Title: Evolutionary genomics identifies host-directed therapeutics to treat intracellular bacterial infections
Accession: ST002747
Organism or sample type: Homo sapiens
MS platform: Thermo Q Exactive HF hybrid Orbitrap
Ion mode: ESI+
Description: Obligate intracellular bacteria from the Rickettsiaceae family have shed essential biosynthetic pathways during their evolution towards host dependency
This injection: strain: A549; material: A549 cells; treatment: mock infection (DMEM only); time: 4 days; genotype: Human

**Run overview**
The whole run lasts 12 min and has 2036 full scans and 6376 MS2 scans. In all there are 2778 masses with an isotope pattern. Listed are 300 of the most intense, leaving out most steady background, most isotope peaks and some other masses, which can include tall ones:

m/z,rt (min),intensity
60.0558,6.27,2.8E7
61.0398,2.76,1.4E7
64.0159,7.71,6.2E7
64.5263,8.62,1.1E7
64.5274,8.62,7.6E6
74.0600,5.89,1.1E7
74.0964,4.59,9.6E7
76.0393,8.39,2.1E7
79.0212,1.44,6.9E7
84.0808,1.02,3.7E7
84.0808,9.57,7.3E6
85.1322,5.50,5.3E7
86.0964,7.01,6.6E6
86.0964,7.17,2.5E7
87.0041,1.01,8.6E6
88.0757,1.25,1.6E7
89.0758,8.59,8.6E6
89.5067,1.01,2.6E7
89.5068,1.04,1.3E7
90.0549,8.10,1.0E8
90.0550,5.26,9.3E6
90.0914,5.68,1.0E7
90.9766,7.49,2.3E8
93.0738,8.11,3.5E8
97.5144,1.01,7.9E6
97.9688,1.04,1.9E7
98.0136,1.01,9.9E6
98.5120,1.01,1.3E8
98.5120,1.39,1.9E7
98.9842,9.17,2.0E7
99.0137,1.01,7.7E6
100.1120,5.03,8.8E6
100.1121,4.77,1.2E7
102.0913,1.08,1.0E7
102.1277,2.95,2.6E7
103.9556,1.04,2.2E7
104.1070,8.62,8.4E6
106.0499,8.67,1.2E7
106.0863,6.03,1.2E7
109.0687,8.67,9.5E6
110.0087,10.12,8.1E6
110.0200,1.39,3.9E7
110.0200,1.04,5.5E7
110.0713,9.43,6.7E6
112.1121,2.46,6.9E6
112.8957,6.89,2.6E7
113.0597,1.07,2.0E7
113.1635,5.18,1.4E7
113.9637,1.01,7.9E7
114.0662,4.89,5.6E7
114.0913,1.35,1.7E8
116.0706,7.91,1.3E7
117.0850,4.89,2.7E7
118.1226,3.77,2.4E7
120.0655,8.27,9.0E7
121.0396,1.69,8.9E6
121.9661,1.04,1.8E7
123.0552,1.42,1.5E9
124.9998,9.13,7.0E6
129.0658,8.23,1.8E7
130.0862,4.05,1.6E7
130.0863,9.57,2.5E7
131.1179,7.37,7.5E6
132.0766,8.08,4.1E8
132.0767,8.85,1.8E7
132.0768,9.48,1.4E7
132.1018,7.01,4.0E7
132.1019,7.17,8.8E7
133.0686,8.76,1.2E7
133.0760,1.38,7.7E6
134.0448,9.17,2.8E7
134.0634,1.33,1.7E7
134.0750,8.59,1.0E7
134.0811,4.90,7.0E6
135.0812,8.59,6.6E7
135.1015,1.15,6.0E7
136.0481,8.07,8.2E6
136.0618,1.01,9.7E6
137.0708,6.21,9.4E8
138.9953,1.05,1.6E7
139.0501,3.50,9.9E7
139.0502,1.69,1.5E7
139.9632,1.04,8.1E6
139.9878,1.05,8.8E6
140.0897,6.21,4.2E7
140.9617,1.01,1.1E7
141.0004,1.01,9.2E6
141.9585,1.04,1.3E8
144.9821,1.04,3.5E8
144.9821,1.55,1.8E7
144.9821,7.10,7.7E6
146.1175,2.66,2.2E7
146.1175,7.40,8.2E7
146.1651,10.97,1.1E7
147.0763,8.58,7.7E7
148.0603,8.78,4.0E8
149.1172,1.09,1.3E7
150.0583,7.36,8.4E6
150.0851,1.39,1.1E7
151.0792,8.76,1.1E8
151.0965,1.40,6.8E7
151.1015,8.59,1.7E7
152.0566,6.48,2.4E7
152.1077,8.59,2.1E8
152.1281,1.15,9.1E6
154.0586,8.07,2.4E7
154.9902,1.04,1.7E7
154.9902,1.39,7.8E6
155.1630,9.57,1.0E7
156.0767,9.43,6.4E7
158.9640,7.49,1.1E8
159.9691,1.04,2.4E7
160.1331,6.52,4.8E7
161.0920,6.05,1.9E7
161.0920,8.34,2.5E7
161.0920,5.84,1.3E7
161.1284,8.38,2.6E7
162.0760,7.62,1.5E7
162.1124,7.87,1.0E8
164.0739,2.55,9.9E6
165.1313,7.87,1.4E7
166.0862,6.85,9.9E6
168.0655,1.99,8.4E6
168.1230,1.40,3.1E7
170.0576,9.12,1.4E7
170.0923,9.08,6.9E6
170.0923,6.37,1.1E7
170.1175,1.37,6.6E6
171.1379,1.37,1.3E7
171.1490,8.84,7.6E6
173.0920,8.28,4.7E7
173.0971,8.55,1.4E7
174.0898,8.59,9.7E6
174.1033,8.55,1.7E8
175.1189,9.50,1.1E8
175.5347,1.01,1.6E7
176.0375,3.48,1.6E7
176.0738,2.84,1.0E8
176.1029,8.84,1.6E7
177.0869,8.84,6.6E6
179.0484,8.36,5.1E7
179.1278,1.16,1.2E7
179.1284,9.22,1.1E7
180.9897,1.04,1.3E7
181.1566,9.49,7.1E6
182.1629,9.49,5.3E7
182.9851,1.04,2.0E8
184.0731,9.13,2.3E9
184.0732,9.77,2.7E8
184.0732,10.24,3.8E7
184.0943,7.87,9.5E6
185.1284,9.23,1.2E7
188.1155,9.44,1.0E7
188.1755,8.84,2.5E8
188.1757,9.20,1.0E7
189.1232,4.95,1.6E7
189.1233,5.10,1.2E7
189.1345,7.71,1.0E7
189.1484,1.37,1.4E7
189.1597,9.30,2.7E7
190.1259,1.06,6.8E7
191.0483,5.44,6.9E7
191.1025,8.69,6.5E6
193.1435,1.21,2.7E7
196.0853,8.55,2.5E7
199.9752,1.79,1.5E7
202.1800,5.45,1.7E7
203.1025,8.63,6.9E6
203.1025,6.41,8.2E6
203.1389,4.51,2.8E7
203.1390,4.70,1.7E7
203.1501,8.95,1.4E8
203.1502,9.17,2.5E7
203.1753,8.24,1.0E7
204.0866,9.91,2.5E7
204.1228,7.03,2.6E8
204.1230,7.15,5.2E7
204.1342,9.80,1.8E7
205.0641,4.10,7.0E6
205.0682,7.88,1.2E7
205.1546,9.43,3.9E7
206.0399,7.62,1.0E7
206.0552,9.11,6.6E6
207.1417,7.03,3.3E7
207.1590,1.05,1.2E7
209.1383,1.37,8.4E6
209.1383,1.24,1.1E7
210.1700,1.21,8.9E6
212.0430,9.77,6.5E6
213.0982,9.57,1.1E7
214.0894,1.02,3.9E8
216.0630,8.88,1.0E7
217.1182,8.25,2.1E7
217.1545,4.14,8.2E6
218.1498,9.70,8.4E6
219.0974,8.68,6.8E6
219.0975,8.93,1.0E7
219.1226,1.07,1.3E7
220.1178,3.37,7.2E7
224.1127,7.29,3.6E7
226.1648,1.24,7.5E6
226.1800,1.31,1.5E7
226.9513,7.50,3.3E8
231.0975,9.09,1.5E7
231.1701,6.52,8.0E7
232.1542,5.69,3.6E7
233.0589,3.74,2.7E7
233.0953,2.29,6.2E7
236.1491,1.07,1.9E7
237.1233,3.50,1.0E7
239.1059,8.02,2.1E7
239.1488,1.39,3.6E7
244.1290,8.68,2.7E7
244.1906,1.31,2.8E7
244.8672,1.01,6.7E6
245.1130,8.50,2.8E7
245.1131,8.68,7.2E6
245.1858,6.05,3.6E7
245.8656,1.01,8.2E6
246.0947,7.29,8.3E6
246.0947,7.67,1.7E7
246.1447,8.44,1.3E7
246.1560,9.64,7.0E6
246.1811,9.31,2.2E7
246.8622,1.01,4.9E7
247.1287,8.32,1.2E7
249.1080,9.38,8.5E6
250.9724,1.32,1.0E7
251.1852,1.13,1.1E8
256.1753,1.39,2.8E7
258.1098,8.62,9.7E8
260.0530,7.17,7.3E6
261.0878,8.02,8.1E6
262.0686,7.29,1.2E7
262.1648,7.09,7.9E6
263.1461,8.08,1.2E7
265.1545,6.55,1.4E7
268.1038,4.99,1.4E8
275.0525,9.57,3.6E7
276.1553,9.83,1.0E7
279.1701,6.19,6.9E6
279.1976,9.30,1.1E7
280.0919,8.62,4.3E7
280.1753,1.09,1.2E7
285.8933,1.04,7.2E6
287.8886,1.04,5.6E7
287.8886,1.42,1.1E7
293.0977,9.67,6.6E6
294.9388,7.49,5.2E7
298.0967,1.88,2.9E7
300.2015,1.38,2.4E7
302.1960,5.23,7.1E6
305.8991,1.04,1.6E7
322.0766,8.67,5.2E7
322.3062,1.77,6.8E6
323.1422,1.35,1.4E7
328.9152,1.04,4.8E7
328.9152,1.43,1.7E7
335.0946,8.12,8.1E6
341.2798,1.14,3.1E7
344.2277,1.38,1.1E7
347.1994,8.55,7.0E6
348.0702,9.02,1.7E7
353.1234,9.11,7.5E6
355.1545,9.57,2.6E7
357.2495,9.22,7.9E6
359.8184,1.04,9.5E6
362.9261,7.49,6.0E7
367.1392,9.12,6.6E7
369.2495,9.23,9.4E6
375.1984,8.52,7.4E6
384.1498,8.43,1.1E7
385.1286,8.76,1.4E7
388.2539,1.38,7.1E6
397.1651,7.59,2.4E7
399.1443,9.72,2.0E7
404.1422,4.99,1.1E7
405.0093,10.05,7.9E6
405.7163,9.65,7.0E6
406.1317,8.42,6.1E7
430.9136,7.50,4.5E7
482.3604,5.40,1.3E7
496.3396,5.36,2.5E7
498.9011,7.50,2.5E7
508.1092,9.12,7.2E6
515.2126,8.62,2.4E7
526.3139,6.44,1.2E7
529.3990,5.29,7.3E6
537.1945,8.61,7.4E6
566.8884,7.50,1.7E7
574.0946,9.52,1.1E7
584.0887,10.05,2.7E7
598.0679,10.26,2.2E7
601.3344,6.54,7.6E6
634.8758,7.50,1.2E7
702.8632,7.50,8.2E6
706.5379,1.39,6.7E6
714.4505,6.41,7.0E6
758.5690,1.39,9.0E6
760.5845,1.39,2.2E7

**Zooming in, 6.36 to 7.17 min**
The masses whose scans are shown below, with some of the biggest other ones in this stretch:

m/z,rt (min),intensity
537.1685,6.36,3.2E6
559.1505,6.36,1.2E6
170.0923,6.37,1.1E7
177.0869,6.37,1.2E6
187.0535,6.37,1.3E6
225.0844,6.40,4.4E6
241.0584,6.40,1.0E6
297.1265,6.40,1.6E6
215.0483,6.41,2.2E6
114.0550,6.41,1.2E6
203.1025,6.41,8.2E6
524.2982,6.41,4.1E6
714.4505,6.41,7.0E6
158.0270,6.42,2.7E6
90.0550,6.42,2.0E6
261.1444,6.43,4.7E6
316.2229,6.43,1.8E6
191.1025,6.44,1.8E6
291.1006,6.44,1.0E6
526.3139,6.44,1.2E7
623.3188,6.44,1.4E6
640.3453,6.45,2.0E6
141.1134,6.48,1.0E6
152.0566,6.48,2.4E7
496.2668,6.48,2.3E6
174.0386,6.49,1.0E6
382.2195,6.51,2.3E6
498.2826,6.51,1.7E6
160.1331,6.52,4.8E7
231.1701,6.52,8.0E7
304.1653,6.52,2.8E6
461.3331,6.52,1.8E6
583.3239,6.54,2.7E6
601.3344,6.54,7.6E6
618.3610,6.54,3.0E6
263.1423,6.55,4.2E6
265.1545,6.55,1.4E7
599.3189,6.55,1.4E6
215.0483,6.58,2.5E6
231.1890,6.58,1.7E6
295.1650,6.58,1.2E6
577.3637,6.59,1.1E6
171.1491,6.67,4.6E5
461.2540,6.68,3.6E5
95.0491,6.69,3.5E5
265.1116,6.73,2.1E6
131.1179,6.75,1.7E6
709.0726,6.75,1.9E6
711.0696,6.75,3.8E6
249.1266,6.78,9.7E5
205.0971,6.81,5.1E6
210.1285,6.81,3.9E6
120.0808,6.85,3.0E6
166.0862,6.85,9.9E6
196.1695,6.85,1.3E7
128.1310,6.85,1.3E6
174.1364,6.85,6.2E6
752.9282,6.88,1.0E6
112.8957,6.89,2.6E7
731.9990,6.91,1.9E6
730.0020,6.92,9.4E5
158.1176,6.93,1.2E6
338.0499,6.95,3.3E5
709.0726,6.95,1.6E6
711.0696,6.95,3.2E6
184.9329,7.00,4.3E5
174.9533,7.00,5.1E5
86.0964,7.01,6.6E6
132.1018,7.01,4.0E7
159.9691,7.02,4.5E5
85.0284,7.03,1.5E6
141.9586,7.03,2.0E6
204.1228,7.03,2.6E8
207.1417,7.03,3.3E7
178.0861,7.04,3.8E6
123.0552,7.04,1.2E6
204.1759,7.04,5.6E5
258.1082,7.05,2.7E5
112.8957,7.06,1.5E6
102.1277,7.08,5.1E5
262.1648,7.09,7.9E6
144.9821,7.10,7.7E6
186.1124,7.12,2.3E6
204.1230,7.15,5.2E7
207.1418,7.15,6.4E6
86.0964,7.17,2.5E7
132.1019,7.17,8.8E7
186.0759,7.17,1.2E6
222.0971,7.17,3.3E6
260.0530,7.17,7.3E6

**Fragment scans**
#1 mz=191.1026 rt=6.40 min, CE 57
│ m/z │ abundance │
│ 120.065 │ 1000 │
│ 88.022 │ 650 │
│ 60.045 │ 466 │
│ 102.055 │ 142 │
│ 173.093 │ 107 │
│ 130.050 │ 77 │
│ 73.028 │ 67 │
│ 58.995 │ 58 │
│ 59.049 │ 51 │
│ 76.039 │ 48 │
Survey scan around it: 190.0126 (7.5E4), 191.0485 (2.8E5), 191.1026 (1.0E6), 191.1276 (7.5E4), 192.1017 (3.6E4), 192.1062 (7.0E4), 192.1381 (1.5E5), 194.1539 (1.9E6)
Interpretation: C7H15N2O4+; most likely C7H14N2O4 as [M+H]+. No structure assigned. (p = 0.97).
Fragment ions: 173.093 = C7H13N2O3+ (loss of H2O) | 130.050 = C5H8NO3+ (loss of C2H7NO) | 120.065 = C4H10NO3+ (loss of C3H5NO) | 102.055 = C4H8NO2+ (loss of C3H7NO2) | 76.039 = C2H6NO2+ (loss of C5H9NO2) | 73.028 = C3H5O2+ (loss of C4H10N2O2) | 60.045 = C2H6NO+ (loss of C5H9NO3) | 59.049 = C3H7O+ (loss of C4H8N2O3)
Candidates for C7H14N2O4 [M+H]+, with the chance of each: COC(=O)C(CO)NC(=O)C(C)N (in silico) (11%) | something else (89%)

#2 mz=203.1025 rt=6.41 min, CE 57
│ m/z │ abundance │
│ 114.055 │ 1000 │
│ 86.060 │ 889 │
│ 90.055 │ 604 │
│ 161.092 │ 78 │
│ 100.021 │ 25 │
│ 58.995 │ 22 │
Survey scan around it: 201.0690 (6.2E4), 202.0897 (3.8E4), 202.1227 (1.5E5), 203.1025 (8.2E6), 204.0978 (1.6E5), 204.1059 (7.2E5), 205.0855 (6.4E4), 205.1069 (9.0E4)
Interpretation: C8H15N2O4+; most likely C8H14N2O4 as [M+H]+. No structure assigned. (p = 0.99). Likely class: Carboxylic acids and derivatives.
Fragment ions: 161.092 = C6H13N2O3+ (loss of C2H2O) | 114.055 = C5H8NO2+ (loss of C3H7NO2) | 90.055 = C3H8NO2+ (loss of C5H7NO2) | 86.060 = C4H8NO+ (loss of C4H7NO3)
Candidates for C8H14N2O4 [M+H]+, with the chance of each: 2-[[(2S)-2-acetamidopropanoyl]amino]propanoic acid, CC(=O)NC(C)C(=O)NC(C)C(=O)O (51%) | something else (49%)

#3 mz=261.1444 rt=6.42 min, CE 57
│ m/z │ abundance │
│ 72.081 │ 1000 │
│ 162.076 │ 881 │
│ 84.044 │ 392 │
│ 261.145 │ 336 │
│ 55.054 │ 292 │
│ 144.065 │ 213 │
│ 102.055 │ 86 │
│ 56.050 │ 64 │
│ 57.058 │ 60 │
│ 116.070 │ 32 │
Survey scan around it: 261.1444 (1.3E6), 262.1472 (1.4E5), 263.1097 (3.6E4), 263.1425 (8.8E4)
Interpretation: C11H21N2O5+; most likely C11H20N2O5 as [M+H]+. No structure assigned. (p = 0.97). Likely class: Carboxylic acids and derivatives.
Fragment ions: 261.145 = C11H21N2O5+ precursor | 162.076 = C6H12NO4+ (loss of C5H9NO) | 144.065 = C6H10NO3+ (loss of C5H11NO2) | 102.055 = C4H8NO2+ (loss of C7H13NO3) | 84.044 = C4H6NO+ (loss of C7H15NO4) | 72.081 = C4H10N+ (loss of C7H11NO5) | 56.050 = C3H6N+ | 55.054 = C4H7+

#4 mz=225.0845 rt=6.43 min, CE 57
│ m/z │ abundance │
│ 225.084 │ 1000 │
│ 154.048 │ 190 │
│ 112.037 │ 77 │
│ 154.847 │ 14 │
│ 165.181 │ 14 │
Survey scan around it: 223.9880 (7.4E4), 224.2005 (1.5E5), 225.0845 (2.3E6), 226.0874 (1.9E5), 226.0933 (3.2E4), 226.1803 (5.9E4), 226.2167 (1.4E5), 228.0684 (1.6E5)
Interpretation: Elutes with scan 2, and together they fit one molecule, C8H14N2O4, as [M+H]+ there and [M+Na]+ here. The ion is then C8H14N2NaO4+.
Fragment ions: 225.084 = C8H14N2NaO4+ precursor | 154.048 = C5H9NNaO3+ (loss of C3H5NO) | 112.037 = C3H7NNaO2+ (loss of C5H7NO2)

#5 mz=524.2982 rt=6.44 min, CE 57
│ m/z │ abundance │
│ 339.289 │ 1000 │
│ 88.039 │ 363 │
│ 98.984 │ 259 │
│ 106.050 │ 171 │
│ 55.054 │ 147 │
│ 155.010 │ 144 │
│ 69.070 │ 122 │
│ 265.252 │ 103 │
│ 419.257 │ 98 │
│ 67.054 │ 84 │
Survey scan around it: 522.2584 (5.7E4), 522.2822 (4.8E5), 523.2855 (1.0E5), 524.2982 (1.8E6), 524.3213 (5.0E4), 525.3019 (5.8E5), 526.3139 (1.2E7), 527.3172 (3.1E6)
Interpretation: Tentative: LPS 18:1 (C24H46NO9P, [M+H]+).
Fragment ions: 339.289 = C21H39O3+ (loss of C3H8NO6P) | 265.252 = C18H33O+ | 155.010 = C3H8O5P+ | 106.050 = C3H8NO3+ | 98.984 = H4O4P+ | 88.039 = C3H6NO2+

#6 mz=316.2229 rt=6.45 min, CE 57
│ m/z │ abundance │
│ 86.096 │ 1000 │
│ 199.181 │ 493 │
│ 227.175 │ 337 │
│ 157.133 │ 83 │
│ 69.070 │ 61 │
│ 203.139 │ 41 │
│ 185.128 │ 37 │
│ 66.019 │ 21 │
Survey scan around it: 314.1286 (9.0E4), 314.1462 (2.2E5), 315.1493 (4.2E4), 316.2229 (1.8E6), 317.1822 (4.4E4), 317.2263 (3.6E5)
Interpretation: C15H30N3O4+; most likely C15H29N3O4 as [M+H]+. No structure assigned. (p = 0.99).
Fragment ions: 227.175 = C12H23N2O2+ (loss of C3H7NO2) | 203.139 = C9H19N2O3+ (loss of C6H11NO) | 199.181 = C11H23N2O+ (loss of C4H7NO3) | 157.133 = C8H17N2O+ (loss of C7H13NO3) | 86.096 = C5H12N+ | 69.070 = C5H9+
Candidates for C15H29N3O4 [M+H]+, with the chance of each: Ile-Ile-Ala, CCC(C)C(N)C(=O)NC(C(=O)NC(C)C(=O)O)C(C)CC (9%) | Leu-Leu-Ala, CC(C)CC(N)C(=O)NC(CC(C)C)C(=O)NC(C)C(=O)O (6%) | Ile-Leu-Ala, CCC(C)C(N)C(=O)NC(CC(C)C)C(=O)NC(C)C(=O)O (6%) | Leu-Ile-Ala, CCC(C)C(NC(=O)C(N)CC(C)C)C(=O)NC(C)C(=O)O (5%) | something else (74%)

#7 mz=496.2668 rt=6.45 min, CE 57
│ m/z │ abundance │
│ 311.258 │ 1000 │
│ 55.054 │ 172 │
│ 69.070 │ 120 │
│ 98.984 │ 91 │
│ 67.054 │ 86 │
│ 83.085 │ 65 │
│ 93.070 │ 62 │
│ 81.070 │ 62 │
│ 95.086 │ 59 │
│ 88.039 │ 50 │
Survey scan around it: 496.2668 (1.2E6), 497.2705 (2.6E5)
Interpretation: Ion formula C22H43NO9P+; adduct and structure open. (p = 1.00). Likely class: Glycerophospholipids.
Fragment ions: 311.258 = C19H35O3+ (loss of C3H8NO6P) | 98.984 = H4O4P+ | 95.086 = C7H11+ | 93.070 = C7H9+ | 88.039 = C3H6NO2+ | 83.085 = C6H11+ | 81.070 = C6H9+ | 69.070 = C5H9+ | 67.054 = C5H7+ | 55.054 = C4H7+

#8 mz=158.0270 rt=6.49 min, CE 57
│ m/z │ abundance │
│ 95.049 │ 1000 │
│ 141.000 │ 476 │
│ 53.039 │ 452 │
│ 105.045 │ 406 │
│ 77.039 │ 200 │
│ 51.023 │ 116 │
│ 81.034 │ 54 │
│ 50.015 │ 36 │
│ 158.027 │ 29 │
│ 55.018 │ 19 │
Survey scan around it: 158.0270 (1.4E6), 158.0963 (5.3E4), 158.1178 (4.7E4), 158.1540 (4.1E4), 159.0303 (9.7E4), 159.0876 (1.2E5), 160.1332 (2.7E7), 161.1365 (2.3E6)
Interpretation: Neutral formula C6H7NO2S ([M+H]+); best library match Benzenesulfonamide, SMILES N=S(=O)(O)c1ccccc1.
Fragment ions: 158.027 = C6H8NO2S+ precursor | 141.000 = C6H5O2S+ (loss of NH3) | 95.049 = C6H7O+ (loss of HNOS) | 81.034 = C5H5O+ (loss of CH3NOS) | 77.039 = C6H5+ phenyl | 55.018 = C3H3O+ (loss of C3H5NOS) | 53.039 = C4H5+ (loss of C2H3NO2S) | 51.023 = C4H3+ (loss of C2H5NO2S)

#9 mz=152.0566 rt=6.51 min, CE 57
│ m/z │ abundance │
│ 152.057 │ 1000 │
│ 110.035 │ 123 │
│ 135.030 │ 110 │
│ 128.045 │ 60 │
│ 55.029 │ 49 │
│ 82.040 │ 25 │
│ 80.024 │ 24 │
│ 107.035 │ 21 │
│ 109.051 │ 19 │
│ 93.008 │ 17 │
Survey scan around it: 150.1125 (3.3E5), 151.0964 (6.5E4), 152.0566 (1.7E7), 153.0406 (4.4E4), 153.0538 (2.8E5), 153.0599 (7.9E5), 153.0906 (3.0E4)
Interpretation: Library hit: guanine; C5H5N5O; [M+H]+; n1c[nH]c2c(=O)[nH]c(N)nc12.
Fragment ions: 152.057 = C5H6N5O+ precursor | 135.030 = C5H3N4O+ (loss of NH3) | 110.035 = C4H4N3O+ (loss of CH2N2) | 107.035 = C4H3N4+ (loss of CH3NO) | 93.008 = C4HN2O+ (loss of CH5N3) | 82.040 = C3H4N3+ (loss of C2H2N2O) | 80.024 = C3H2N3+ (loss of C2H4N2O) | 55.029 = C2H3N2+ (loss of C3H3N3O)

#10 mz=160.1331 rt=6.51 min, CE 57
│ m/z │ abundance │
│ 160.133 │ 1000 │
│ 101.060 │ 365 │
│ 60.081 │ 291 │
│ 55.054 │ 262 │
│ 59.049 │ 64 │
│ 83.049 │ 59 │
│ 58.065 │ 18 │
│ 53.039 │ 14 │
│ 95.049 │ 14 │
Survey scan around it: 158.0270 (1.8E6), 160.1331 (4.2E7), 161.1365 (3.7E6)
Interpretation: Ion formula C8H18NO2+; adduct and structure open. (p = 1.00).
Fragment ions: 160.133 = C8H18NO2+ precursor | 101.060 = C5H9O2+ (loss of C3H9N) | 83.049 = C5H7O+ | 60.081 = C3H10N+ (loss of C5H8O2) | 59.049 = C3H7O+ (loss of C5H11NO) | 58.065 = C3H8N+ (loss of C5H10O2) | 55.054 = C4H7+ (loss of C4H11NO2)

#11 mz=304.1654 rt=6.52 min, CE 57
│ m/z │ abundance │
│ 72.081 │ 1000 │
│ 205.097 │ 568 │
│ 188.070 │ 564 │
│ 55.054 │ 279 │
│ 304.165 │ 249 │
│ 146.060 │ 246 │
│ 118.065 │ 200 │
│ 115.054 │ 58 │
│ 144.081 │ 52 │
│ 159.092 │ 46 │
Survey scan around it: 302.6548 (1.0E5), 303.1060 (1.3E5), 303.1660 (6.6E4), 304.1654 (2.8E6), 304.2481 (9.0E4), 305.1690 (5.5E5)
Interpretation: [M+H]+ of C16H21N3O3. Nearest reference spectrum Val-trp, CC(C)C(N)C(=O)NC(Cc1c[nH]c2ccccc12)C(=O)O; the fit is partial, so an isomer is as likely.
Fragment ions: 304.165 = C16H22N3O3+ precursor | 205.097 = C11H13N2O2+ (loss of C5H9NO) | 188.070 = C11H10NO2+ (loss of C5H12N2O) | 159.092 = C10H11N2+ (loss of C6H11NO3) | 146.060 = C9H8NO+ (loss of C7H14N2O2) | 144.081 = C10H10N+ (loss of C6H12N2O3) | 72.081 = C4H10N+ | 55.054 = C4H7+

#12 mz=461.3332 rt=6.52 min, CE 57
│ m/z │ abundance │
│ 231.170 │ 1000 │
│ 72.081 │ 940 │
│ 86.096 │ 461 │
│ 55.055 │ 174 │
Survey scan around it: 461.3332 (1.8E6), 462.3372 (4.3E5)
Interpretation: Ion formula C22H45N4O6+; adduct and structure open. (p = 1.00).
Fragment ions: 231.170 = C11H23N2O3+ | 86.096 = C5H12N+ | 72.081 = C4H10N+ | 55.055 = C4H7+

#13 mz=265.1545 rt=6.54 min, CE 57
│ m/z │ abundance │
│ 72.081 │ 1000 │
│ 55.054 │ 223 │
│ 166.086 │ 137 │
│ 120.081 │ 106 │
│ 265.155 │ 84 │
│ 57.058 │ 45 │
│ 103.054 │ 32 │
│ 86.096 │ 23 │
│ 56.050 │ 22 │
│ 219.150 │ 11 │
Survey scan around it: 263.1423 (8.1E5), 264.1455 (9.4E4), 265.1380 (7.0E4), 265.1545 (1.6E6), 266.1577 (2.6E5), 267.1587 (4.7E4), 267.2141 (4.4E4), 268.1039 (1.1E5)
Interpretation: Neutral formula C14H20N2O3 ([M+H]+); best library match Valylphenylalanine, SMILES CC(C)C(N)C(=O)NC(Cc1ccccc1)C(=O)O.
Fragment ions: 265.155 = C14H21N2O3+ precursor | 166.086 = C9H12NO2+ (loss of C5H9NO) | 120.081 = C8H10N+ phenylalanine immonium | 103.054 = C8H7+ (loss of C6H14N2O3) | 72.081 = C4H10N+ valine immonium | 55.054 = C4H7+

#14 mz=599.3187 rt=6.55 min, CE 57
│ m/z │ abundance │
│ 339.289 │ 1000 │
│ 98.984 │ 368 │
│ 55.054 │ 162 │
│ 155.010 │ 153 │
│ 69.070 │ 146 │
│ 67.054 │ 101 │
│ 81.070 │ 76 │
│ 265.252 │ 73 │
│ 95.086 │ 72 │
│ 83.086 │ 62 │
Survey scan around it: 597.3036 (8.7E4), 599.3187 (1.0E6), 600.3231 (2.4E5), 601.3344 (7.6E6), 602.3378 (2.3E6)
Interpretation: [M+H]+ of LPI 18:1, C27H51O12P. (p = 0.95).
Fragment ions: 339.289 = C21H39O3+ | 265.252 = C18H33O+ | 155.010 = C3H8O5P+ | 98.984 = H4O4P+ | 95.086 = C7H11+ | 83.086 = C6H11+ | 81.070 = C6H9+ | 69.070 = C5H9+ | 67.054 = C5H7+ | 55.054 = C4H7+

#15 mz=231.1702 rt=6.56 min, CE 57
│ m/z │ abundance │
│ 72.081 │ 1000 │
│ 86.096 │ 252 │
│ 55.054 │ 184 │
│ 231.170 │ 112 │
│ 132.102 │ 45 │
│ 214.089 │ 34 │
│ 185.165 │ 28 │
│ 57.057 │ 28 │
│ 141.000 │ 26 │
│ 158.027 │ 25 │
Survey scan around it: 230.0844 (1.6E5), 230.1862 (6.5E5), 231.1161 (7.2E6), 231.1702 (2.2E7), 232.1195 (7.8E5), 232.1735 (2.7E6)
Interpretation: Ion formula C11H23N2O3+; adduct and structure open. (p = 1.00). Likely class: Carboxylic acids and derivatives.
Fragment ions: 231.170 = C11H23N2O3+ precursor | 132.102 = C6H14NO2+ (loss of C5H9NO) | 86.096 = C5H12N+ (loss of C6H11NO3) | 72.081 = C4H10N+ (loss of C7H13NO3) | 55.054 = C4H7+ (loss of C7H16N2O3)

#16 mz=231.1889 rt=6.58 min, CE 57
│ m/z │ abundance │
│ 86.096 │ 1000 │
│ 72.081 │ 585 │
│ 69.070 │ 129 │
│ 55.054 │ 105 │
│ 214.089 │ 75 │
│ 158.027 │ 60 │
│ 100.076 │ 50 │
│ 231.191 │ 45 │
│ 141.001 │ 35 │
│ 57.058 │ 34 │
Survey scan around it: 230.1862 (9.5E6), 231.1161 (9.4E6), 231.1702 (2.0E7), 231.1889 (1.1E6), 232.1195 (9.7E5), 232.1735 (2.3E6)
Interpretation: Tentative formulas, best first: C12H27N2S+ 0.78. Top candidate: [M+H]+ of C12H26N2S. If C12H27N2S+: fragment formulas: 86.096 C5H12N+, 72.081 C4H10N+, 69.070 C5H9+, 55.054 C4H7+. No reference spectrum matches. The spectrum may be mixed.

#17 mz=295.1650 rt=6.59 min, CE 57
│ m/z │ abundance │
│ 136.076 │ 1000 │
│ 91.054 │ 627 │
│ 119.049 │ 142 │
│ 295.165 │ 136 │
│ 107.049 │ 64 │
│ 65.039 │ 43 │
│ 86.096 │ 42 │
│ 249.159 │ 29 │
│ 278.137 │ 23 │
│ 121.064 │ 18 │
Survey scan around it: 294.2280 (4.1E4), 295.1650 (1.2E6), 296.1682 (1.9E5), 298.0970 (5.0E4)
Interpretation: H-Tyr-Leu-OH, CC(C)CC(NC(=O)C(N)Cc1ccc(O)cc1)C(=O)O or a close isomer (C15H22N2O4, [M+H]+). (p = 0.93).
Fragment ions: 295.165 = C15H23N2O4+ precursor | 136.076 = C8H10NO+ (loss of C7H13NO3) | 119.049 = C8H7O+ (loss of C7H16N2O3) | 107.049 = C7H7O+ (loss of C8H16N2O3) | 91.054 = C7H7+ | 86.096 = C5H12N+ | 65.039 = C5H5+
Candidates for C15H22N2O4 [M+H]+, with the chance of each: H-Tyr-Leu-OH, CC(C)CC(NC(=O)C(N)Cc1ccc(O)cc1)C(=O)O (40%) | H-Tyr-Ile-OH, CCC(C)C(NC(=O)C(N)Cc1ccc(O)cc1)C(=O)O (9%) | something else (51%)

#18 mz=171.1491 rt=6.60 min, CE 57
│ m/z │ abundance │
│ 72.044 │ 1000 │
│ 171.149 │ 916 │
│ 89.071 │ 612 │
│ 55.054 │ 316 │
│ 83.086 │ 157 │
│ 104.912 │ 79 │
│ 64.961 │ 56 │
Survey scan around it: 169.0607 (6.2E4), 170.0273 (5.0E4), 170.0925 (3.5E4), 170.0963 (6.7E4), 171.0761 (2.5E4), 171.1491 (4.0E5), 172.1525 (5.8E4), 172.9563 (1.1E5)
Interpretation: C9H19N2O+; most likely C9H18N2O as [M+H]+. No structure assigned. (p = 0.89).
Fragment ions: 171.149 = C9H19N2O+ precursor | 89.071 = C3H9N2O+ (loss of C6H10) | 83.086 = C6H11+ (loss of C3H8N2O) | 72.044 = C3H6NO+ (loss of C6H13N) | 55.054 = C4H7+ (loss of C5H12N2O)
Candidates for C9H18N2O [M+H]+, with the chance of each: 3-Cyclohexyl-1,1-dimethylurea, CN(C)C(=O)NC1CCCCC1 (28%) | something else (72%)

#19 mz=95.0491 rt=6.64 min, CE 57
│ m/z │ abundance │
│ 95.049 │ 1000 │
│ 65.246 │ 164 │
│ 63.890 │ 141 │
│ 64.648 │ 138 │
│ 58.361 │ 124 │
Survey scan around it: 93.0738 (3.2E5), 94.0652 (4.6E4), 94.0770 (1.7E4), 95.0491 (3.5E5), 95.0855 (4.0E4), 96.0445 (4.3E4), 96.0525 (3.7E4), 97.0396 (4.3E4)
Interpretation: Ion formula C6H7O+; adduct and structure open. A better scan would help confirm this.

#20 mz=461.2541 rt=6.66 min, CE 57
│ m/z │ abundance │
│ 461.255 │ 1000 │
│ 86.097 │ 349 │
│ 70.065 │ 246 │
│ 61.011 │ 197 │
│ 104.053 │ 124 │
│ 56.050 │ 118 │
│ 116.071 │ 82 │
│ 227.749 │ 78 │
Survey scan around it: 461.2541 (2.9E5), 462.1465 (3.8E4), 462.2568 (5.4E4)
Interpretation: Fragments with one fitting formula: 116.071 C5H10NO2+, 86.097 C5H12N+, 70.065 C4H8N+, 56.050 C3H6N+. No formula scored well. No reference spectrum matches.

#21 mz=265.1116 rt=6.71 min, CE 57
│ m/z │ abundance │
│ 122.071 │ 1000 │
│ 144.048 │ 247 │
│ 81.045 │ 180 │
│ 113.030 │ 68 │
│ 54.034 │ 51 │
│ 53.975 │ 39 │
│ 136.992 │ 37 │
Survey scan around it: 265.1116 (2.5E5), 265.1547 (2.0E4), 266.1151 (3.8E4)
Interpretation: [M]+, C12H17N4OS, Cc1ncc(C[n+]2csc(CCO)c2C)c(=N)[nH]1, Thiamine [level 2].
Fragment ions: 144.048 = C6H10NOS+ (loss of C6H7N3) | 122.071 = C6H8N3+ (loss of C6H9NOS) | 81.045 = C4H5N2+ (loss of C8H12N2OS) | 54.034 = C3H4N+

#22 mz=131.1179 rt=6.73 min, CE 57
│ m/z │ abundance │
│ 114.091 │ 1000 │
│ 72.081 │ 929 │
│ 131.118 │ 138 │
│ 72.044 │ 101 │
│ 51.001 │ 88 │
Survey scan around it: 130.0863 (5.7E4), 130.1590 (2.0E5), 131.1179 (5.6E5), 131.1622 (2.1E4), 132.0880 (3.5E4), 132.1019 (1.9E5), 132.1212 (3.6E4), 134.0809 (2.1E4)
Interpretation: Best structure, with high confidence: N-acetylputrescine, CC(=O)NCCCCN (C6H14N2O, [M+H]+). (p = 1.00).
Fragment ions: 131.118 = C6H15N2O+ precursor | 114.091 = C6H12NO+ (loss of NH3) | 72.081 = C4H10N+ (loss of C2H5NO) | 72.044 = C3H6NO+ (loss of C3H9N)
Candidates for C6H14N2O [M+H]+, with the chance of each: N-acetylputrescine, CC(=O)NCCCCN (100%) | something else (0%)

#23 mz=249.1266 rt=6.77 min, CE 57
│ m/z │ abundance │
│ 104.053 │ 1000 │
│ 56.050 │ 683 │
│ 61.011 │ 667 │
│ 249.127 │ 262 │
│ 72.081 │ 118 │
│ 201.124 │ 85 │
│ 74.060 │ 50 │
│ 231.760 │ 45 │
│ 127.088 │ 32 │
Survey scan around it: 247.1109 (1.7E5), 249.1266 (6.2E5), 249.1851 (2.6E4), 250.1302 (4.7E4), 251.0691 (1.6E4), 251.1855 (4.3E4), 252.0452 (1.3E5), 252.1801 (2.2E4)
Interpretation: C10H20N2O3S, [M+H]+: met-val or an isomer (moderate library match). CSCCC(N)C(=O)NC(C(=O)O)C(C)C.
Fragment ions: 249.127 = C10H21N2O3S+ precursor | 201.124 = C9H17N2O3+ (loss of CH4S) | 104.053 = C4H10NS+ (loss of C6H11NO3) | 74.060 = C3H8NO+ (loss of C7H13NO2S) | 72.081 = C4H10N+ (loss of C6H11NO3S) | 61.011 = C2H5S+ (loss of C8H16N2O3) | 56.050 = C3H6N+ (loss of C7H15NO3S)

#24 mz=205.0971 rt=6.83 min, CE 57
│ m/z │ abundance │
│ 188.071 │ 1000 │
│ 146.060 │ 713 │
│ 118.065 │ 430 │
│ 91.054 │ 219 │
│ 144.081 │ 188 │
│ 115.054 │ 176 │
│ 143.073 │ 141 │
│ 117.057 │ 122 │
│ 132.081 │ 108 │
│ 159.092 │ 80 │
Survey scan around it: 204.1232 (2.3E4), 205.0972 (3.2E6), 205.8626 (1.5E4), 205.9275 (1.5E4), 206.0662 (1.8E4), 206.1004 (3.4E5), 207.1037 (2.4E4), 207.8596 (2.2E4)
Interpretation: [M+H]+, C11H12N2O2, NC(Cc1c[nH]c2ccccc12)C(=O)O, Tryptophan [level 2].
Fragment ions: 188.071 = C11H10NO2+ (loss of NH3) | 159.092 = C10H11N2+ tryptophan immonium | 146.060 = C9H8NO+ (loss of C2H5NO) | 144.081 = C10H10N+ (loss of CH3NO2) | 143.073 = C10H9N+• | 132.081 = C9H10N+ (loss of C2H3NO2) | 118.065 = C8H8N+ (loss of C3H5NO2) | 117.057 = C8H7N+• | 115.054 = C9H7+ (loss of C2H6N2O2) | 91.054 = C7H7+ (loss of C4H6N2O2)

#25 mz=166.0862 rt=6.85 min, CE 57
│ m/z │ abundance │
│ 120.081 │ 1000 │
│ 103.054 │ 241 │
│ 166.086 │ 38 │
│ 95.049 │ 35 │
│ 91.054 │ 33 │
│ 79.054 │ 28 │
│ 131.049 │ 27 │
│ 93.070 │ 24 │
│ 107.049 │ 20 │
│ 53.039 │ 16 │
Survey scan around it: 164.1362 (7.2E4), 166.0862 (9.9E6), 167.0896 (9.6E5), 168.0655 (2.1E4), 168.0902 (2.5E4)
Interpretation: C9H11NO2, seen as [M+H]+. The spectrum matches Phenylalanine, NC(Cc1ccccc1)C(=O)O (MSI level 2).
Fragment ions: 166.086 = C9H12NO2+ precursor | 131.049 = C9H7O+ (loss of H2O + NH3) | 120.081 = C8H10N+ (loss of CH2O2) | 107.049 = C7H7O+ (loss of C2H5NO) | 103.054 = C8H7+ (loss of CH5NO2) | 93.070 = C7H9+ (loss of C2H3NO2) | 91.054 = C7H7+ (loss of C2H5NO2) | 79.054 = C6H7+ (loss of C3H5NO2)

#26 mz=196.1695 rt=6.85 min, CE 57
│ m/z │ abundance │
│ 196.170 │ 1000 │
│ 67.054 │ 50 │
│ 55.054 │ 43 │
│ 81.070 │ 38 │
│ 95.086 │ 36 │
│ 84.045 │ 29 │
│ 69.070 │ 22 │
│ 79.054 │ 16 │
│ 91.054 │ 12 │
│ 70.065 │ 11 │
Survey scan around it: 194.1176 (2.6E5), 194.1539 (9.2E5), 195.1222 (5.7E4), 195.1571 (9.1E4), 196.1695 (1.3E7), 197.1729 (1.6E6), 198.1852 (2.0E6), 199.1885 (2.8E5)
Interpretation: C12H22NO+; most likely C12H21NO as [M+H]+. No structure assigned. (p = 0.75).
Fragment ions: 196.170 = C12H22NO+ precursor | 95.086 = C7H11+ (loss of C5H11NO) | 91.054 = C7H7+ | 84.045 = C4H6NO+ (loss of C8H16) | 81.070 = C6H9+ (loss of C6H13NO) | 79.054 = C6H7+ (loss of C6H15NO) | 70.065 = C4H8N+ (loss of C8H14O) | 69.070 = C5H9+ (loss of C7H13NO) | 67.054 = C5H7+ (loss of C7H15NO) | 55.054 = C4H7+ (loss of C8H15NO)
Candidates for C12H21NO [M+H]+, with the chance of each: 5-[(E)-oct-1-enyl]pyrrolidin-2-one, CCCCCCC=CC1CCC(=O)N1 (16%) | something else (84%)

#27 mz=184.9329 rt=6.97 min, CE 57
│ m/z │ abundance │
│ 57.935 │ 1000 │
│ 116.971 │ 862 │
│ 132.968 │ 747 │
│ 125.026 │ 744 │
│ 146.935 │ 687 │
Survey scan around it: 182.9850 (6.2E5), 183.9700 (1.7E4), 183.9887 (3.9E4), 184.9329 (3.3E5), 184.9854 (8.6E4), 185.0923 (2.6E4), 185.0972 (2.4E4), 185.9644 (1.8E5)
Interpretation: Reads as inorganic or metal-containing ion. (p = 0.65)

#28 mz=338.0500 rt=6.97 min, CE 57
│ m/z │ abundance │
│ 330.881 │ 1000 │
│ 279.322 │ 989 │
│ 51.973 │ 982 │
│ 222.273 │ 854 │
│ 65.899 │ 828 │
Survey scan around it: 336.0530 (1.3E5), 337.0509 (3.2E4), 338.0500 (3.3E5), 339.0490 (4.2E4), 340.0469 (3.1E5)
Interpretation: Reads as inorganic or metal-containing ion. (p = 0.65)

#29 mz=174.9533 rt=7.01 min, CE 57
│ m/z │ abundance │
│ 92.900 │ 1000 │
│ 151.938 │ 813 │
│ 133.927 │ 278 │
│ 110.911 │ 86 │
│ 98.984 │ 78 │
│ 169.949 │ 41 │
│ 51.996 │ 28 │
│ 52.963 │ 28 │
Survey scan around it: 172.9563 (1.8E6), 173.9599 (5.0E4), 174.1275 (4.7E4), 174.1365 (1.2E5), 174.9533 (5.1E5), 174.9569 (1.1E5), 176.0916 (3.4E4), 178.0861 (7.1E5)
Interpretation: Reads as inorganic or metal-containing ion. (p = 0.80)

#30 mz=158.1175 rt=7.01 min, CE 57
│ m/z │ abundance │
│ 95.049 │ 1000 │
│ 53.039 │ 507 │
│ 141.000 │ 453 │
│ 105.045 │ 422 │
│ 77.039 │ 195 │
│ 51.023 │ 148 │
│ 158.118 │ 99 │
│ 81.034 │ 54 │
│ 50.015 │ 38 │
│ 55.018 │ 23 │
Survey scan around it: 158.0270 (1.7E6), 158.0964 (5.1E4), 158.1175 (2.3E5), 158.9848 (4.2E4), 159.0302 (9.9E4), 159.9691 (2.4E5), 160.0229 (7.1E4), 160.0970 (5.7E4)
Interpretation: Ion formula C8H16NO2+; adduct and structure open. (p = 0.98).
Fragment ions: 158.118 = C8H16NO2+ precursor | 95.049 = C6H7O+ | 81.034 = C5H5O+ | 77.039 = C6H5+ | 53.039 = C4H5+ (loss of C4H11NO2) | 51.023 = C4H3+

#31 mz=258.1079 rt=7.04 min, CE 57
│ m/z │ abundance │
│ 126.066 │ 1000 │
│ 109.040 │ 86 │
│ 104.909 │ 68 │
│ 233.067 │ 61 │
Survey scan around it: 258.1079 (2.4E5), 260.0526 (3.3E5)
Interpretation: [M+H]+ of C10H15N3O5; probably 5-Methylcytidine, Cc1cn(C2OC(CO)C(O)C2O)c(=O)nc1N or a near isomer. (p = 0.72).
Fragment ions: 126.066 = C5H8N3O+ (loss of C5H8O4) | 109.040 = C5H5N2O+ (loss of C5H11NO4)
Candidates for C10H15N3O5 [M+H]+, with the chance of each: 5-Methylcytidine, Cc1cn(C2OC(CO)C(O)C2O)c(=O)nc1N (44%) | Cc1cn(C2OC(CO)C(O)C2O)c(N)nc1=O (4%) | something else (52%)

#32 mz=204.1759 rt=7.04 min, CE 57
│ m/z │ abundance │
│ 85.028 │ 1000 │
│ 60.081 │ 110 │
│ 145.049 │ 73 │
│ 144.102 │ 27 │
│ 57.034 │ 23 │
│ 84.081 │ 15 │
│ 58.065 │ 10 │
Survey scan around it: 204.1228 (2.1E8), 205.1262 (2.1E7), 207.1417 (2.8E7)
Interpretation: Fragments with one fitting formula: 60.081 C3H10N+. No formula scored well. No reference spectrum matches. The spectrum may be mixed.

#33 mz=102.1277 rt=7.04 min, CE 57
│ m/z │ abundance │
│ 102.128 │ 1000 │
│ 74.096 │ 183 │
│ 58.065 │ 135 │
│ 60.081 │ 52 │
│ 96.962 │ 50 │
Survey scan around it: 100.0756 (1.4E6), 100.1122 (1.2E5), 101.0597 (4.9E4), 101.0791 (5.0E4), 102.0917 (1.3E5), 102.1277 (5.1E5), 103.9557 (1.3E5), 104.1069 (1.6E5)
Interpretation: C6H16N+; most likely C6H15N as [M+H]+. No structure assigned. (p = 0.92).
Fragment ions: 102.128 = C6H16N+ precursor | 74.096 = C4H12N+ (loss of C2H4) | 60.081 = C3H10N+ (loss of C3H6) | 58.065 = C3H8N+ (loss of C3H8)
Candidates for C6H15N [M+H]+, with the chance of each: Triethylamine, CCN(CC)CC (39%) | hexylamine, CCCCCCN (14%) | 1,3-Dimethylbutylamine, CC(C)CC(C)N (5%) | Dipropylamine, CCCNCCC (3%) | something else (39%)

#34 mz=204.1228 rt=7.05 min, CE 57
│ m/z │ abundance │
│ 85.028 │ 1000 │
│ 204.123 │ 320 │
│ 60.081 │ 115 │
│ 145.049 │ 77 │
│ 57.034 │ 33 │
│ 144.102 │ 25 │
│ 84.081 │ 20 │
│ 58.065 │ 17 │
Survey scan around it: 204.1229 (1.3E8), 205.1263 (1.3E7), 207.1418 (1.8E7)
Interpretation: Putatively Acetylcarnitine (C9H17NO4, [M+H]+): CC(=O)OC(CC(=O)[O-])C[N+](C)(C)C.
Fragment ions: 204.123 = C9H18NO4+ precursor | 145.049 = C6H9O4+ (loss of C3H9N) | 144.102 = C7H14NO2+ (loss of C2H4O2) | 85.028 = C4H5O2+ acylcarnitine marker | 84.081 = C5H10N+ (loss of C4H8O4) | 60.081 = C3H10N+ protonated trimethylamine | 58.065 = C3H8N+ dimethyliminium | 57.034 = C3H5O+ (loss of C6H13NO3)

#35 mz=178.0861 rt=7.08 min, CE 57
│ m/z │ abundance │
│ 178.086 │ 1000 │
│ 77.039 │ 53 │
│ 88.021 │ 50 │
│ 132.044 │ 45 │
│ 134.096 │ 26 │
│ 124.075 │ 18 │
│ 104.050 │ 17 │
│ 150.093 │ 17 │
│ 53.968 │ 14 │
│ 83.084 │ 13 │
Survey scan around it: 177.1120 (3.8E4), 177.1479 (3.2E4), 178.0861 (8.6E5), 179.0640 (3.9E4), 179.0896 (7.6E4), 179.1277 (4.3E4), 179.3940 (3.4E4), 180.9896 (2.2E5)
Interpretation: Ion formula C10H12NO2+; adduct and structure open. (p = 0.99).
Fragment ions: 178.086 = C10H12NO2+ precursor | 134.096 = C9H12N+ (loss of CO2) | 132.044 = C8H6NO+ (loss of C2H6O) | 124.075 = C7H10NO+ (loss of C3H2O) | 104.050 = C7H6N+ (loss of C3H6O2) | 77.039 = C6H5+ (loss of C4H7NO2)

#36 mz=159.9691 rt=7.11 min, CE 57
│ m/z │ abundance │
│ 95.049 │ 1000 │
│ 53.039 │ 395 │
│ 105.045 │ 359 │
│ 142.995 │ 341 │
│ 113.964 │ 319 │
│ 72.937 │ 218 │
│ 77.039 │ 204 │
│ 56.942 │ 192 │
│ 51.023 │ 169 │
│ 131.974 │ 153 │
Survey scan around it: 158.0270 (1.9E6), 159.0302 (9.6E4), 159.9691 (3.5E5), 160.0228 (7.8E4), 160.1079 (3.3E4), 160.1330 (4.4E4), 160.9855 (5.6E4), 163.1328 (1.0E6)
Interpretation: Neutral losses: CO to 131.974, CH2O2 to 113.964. No formula scored well. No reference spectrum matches.

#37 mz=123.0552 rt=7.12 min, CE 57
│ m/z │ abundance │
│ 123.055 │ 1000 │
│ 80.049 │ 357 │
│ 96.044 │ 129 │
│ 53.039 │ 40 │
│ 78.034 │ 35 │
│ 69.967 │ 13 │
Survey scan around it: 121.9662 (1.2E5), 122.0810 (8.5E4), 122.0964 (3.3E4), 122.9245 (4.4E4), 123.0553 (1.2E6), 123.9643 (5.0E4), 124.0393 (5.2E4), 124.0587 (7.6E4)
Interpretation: Likely Nicotinamide, NC(=O)c1cccnc1 (C6H6N2O, [M+H]+). (p = 0.88). Likely class: Pyridines and derivatives.
Fragment ions: 123.055 = C6H7N2O+ precursor | 96.044 = C5H6NO+ (loss of HCN) | 80.049 = C5H6N+ (loss of HNCO) | 78.034 = C5H4N+ (loss of CH3NO) | 53.039 = C4H5+ (loss of C2H2N2O)
Candidates for C6H6N2O [M+H]+, with the chance of each: Nicotinamide, NC(=O)c1cccnc1 (88%) | something else (12%)

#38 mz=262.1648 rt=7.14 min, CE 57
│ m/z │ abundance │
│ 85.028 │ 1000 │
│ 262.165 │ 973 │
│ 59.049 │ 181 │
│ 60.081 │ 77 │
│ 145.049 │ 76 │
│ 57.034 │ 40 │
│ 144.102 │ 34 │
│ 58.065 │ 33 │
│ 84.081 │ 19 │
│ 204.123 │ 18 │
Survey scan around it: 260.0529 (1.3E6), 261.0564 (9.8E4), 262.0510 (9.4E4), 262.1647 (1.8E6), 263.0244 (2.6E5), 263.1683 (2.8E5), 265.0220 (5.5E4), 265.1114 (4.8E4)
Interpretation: [M+H]+ of CAR 5:0;O, C12H23NO5 (rule-based lipid annotation).
Fragment ions: 262.165 = C12H24NO5+ precursor | 145.049 = C6H9O4+ (loss of C6H15NO) | 85.028 = C4H5O2+ (loss of C8H19NO3) | 60.081 = C3H10N+ | 59.049 = C3H7O+ | 57.034 = C3H5O+

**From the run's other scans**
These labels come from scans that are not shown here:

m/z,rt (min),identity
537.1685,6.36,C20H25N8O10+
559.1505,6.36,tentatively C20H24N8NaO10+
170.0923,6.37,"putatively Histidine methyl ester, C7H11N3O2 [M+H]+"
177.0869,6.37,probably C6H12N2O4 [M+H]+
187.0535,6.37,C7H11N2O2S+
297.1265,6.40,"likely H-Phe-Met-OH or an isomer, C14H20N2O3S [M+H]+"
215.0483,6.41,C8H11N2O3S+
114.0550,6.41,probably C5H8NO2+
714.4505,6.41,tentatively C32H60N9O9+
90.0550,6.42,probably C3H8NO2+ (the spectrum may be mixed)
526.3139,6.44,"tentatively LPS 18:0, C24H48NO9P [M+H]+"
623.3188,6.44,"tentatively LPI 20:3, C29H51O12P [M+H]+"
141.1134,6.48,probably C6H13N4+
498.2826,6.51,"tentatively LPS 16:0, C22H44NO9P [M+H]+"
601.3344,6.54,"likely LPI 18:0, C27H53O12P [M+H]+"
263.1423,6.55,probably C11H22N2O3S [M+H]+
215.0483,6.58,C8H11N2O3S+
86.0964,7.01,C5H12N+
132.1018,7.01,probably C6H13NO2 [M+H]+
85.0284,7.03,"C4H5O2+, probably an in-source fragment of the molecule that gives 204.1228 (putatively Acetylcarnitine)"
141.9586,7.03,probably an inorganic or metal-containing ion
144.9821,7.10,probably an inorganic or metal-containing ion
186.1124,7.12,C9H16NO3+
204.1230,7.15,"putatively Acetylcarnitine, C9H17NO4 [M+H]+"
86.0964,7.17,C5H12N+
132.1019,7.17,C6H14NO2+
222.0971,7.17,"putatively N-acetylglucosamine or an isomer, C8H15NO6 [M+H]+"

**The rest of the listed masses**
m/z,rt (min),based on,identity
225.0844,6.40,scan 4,"tentatively C8H14N2NaO4+, which with 203.1025 and 241.0584 fits [M+Na]+ of C8H14N2O4"
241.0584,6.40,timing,probably [M+K]+ of the molecule that gives 225.0844 (tentatively C8H14N2O4)
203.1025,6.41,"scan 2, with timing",probably [M+H]+ of the molecule that gives 225.0844 (tentatively C8H14N2O4)
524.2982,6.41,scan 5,"tentatively LPS 18:1 or an isomer, C24H46NO9P [M+H]+"
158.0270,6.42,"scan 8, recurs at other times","putatively Benzenesulfonamide, C6H7NO2S [M+H]+ (perhaps background, or a peak's tail)"
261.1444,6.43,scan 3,probably C11H20N2O5 [M+H]+
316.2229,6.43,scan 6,probably C15H29N3O4 [M+H]+
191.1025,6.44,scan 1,probably C7H14N2O4 [M+H]+
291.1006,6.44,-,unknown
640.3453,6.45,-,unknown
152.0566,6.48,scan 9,"putatively guanine, C5H5N5O [M+H]+"
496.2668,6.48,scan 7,C22H43NO9P+
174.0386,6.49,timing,probably [M+Na]+ of the molecule that gives 152.0566 (putatively guanine)
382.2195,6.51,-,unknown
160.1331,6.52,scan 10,C8H18NO2+
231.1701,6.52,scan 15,C11H23N2O3+
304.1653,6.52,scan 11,"tentatively Val-trp or an isomer, C16H21N3O3 [M+H]+"
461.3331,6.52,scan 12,C22H45N4O6+
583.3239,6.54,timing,probably [M+H-H2O]+ of the molecule that gives 601.3344 (likely LPI 18:0)
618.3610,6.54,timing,probably [M+NH4]+ of the molecule that gives 601.3344 (likely LPI 18:0)
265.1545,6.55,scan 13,"putatively Valylphenylalanine, C14H20N2O3 [M+H]+"
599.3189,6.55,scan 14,"LPI 18:1, C27H51O12P [M+H]+"
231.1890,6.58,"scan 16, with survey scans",probably an isotope peak of 230.1862
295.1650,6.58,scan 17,"H-Tyr-Leu-OH or an isomer, C15H22N2O4 [M+H]+"
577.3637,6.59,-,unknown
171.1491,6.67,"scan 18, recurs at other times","probably C9H18N2O [M+H]+ (perhaps background, or a peak's tail)"
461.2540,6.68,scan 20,unknown
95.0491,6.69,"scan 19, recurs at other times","probably C6H7O+ (perhaps background, or a peak's tail)"
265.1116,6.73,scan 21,"putatively Thiamine, C12H17N4OS [M]+"
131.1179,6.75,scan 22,"N-acetylputrescine, C6H14N2O [M+H]+"
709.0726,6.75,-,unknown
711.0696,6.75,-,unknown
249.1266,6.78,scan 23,"tentatively met-val or an isomer, C10H20N2O3S [M+H]+"
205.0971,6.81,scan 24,"putatively Tryptophan, C11H12N2O2 [M+H]+"
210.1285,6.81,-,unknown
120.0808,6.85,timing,probably an in-source fragment of the molecule that gives 166.0862 (putatively Phenylalanine)
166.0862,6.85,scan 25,"putatively Phenylalanine, C9H11NO2 [M+H]+"
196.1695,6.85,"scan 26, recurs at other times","probably C12H21NO [M+H]+ (perhaps background, or a peak's tail)"
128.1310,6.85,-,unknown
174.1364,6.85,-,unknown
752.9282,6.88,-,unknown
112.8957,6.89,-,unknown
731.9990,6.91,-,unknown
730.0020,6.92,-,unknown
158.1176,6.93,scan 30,C8H16NO2+
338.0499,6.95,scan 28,probably an inorganic or metal-containing ion
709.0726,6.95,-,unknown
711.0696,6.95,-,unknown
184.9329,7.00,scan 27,probably an inorganic or metal-containing ion
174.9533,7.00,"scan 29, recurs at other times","probably an inorganic or metal-containing ion (perhaps background, or a peak's tail)"
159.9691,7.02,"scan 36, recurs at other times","unknown (perhaps background, or a peak's tail)"
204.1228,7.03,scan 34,"putatively Acetylcarnitine, C9H17NO4 [M+H]+"
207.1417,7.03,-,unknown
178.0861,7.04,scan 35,C10H12NO2+
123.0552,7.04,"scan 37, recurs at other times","likely Nicotinamide, C6H6N2O [M+H]+ (perhaps background, or a peak's tail)"
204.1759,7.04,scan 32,unknown
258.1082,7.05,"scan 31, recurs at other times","likely 5-Methylcytidine or an isomer, C10H15N3O5 [M+H]+ (perhaps background, or a peak's tail)"
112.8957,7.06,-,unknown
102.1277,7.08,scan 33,probably C6H15N [M+H]+
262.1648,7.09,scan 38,"CAR 5:0;O, C12H23NO5 [M+H]+"
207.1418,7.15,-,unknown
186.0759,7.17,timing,probably [M+H-2H2O]+ of the molecule that gives 222.0971 (putatively N-acetylglucosamine or an isomer)
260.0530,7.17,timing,probably [M+K]+ of the molecule that gives 222.0971 (putatively N-acetylglucosamine or an isomer)

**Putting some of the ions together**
- At 6.40 min, 3 masses probably come from one molecule, C8H14N2O4: 225.0844 [M+Na]+, 203.1025 [M+H]+ and 241.0584 [M+K]+.
- At 6.48 min, 2 masses probably come from one molecule, putatively guanine (C5H5N5O): 152.0566 [M+H]+ and 174.0386 [M+Na]+.
- At 6.54 min, 3 masses probably come from one molecule, likely LPI 18:0 (C27H53O12P): 601.3344 [M+H]+, 618.3610 [M+NH4]+ and 583.3239 [M+H-H2O]+.
- At 6.85 min, 2 masses probably come from one molecule, putatively Phenylalanine (C9H11NO2): 166.0862 [M+H]+ and 120.0808 fragment.
- At 7.03 min, 2 masses probably come from one molecule, putatively Acetylcarnitine (C9H17NO4): 204.1228 [M+H]+ and 85.0284 fragment.
- At 7.17 min, 3 masses probably come from one molecule, putatively N-acetylglucosamine or an isomer (C8H15NO6): 222.0971 [M+H]+, 260.0530 [M+K]+ and 186.0759 [M+H-2H2O]+.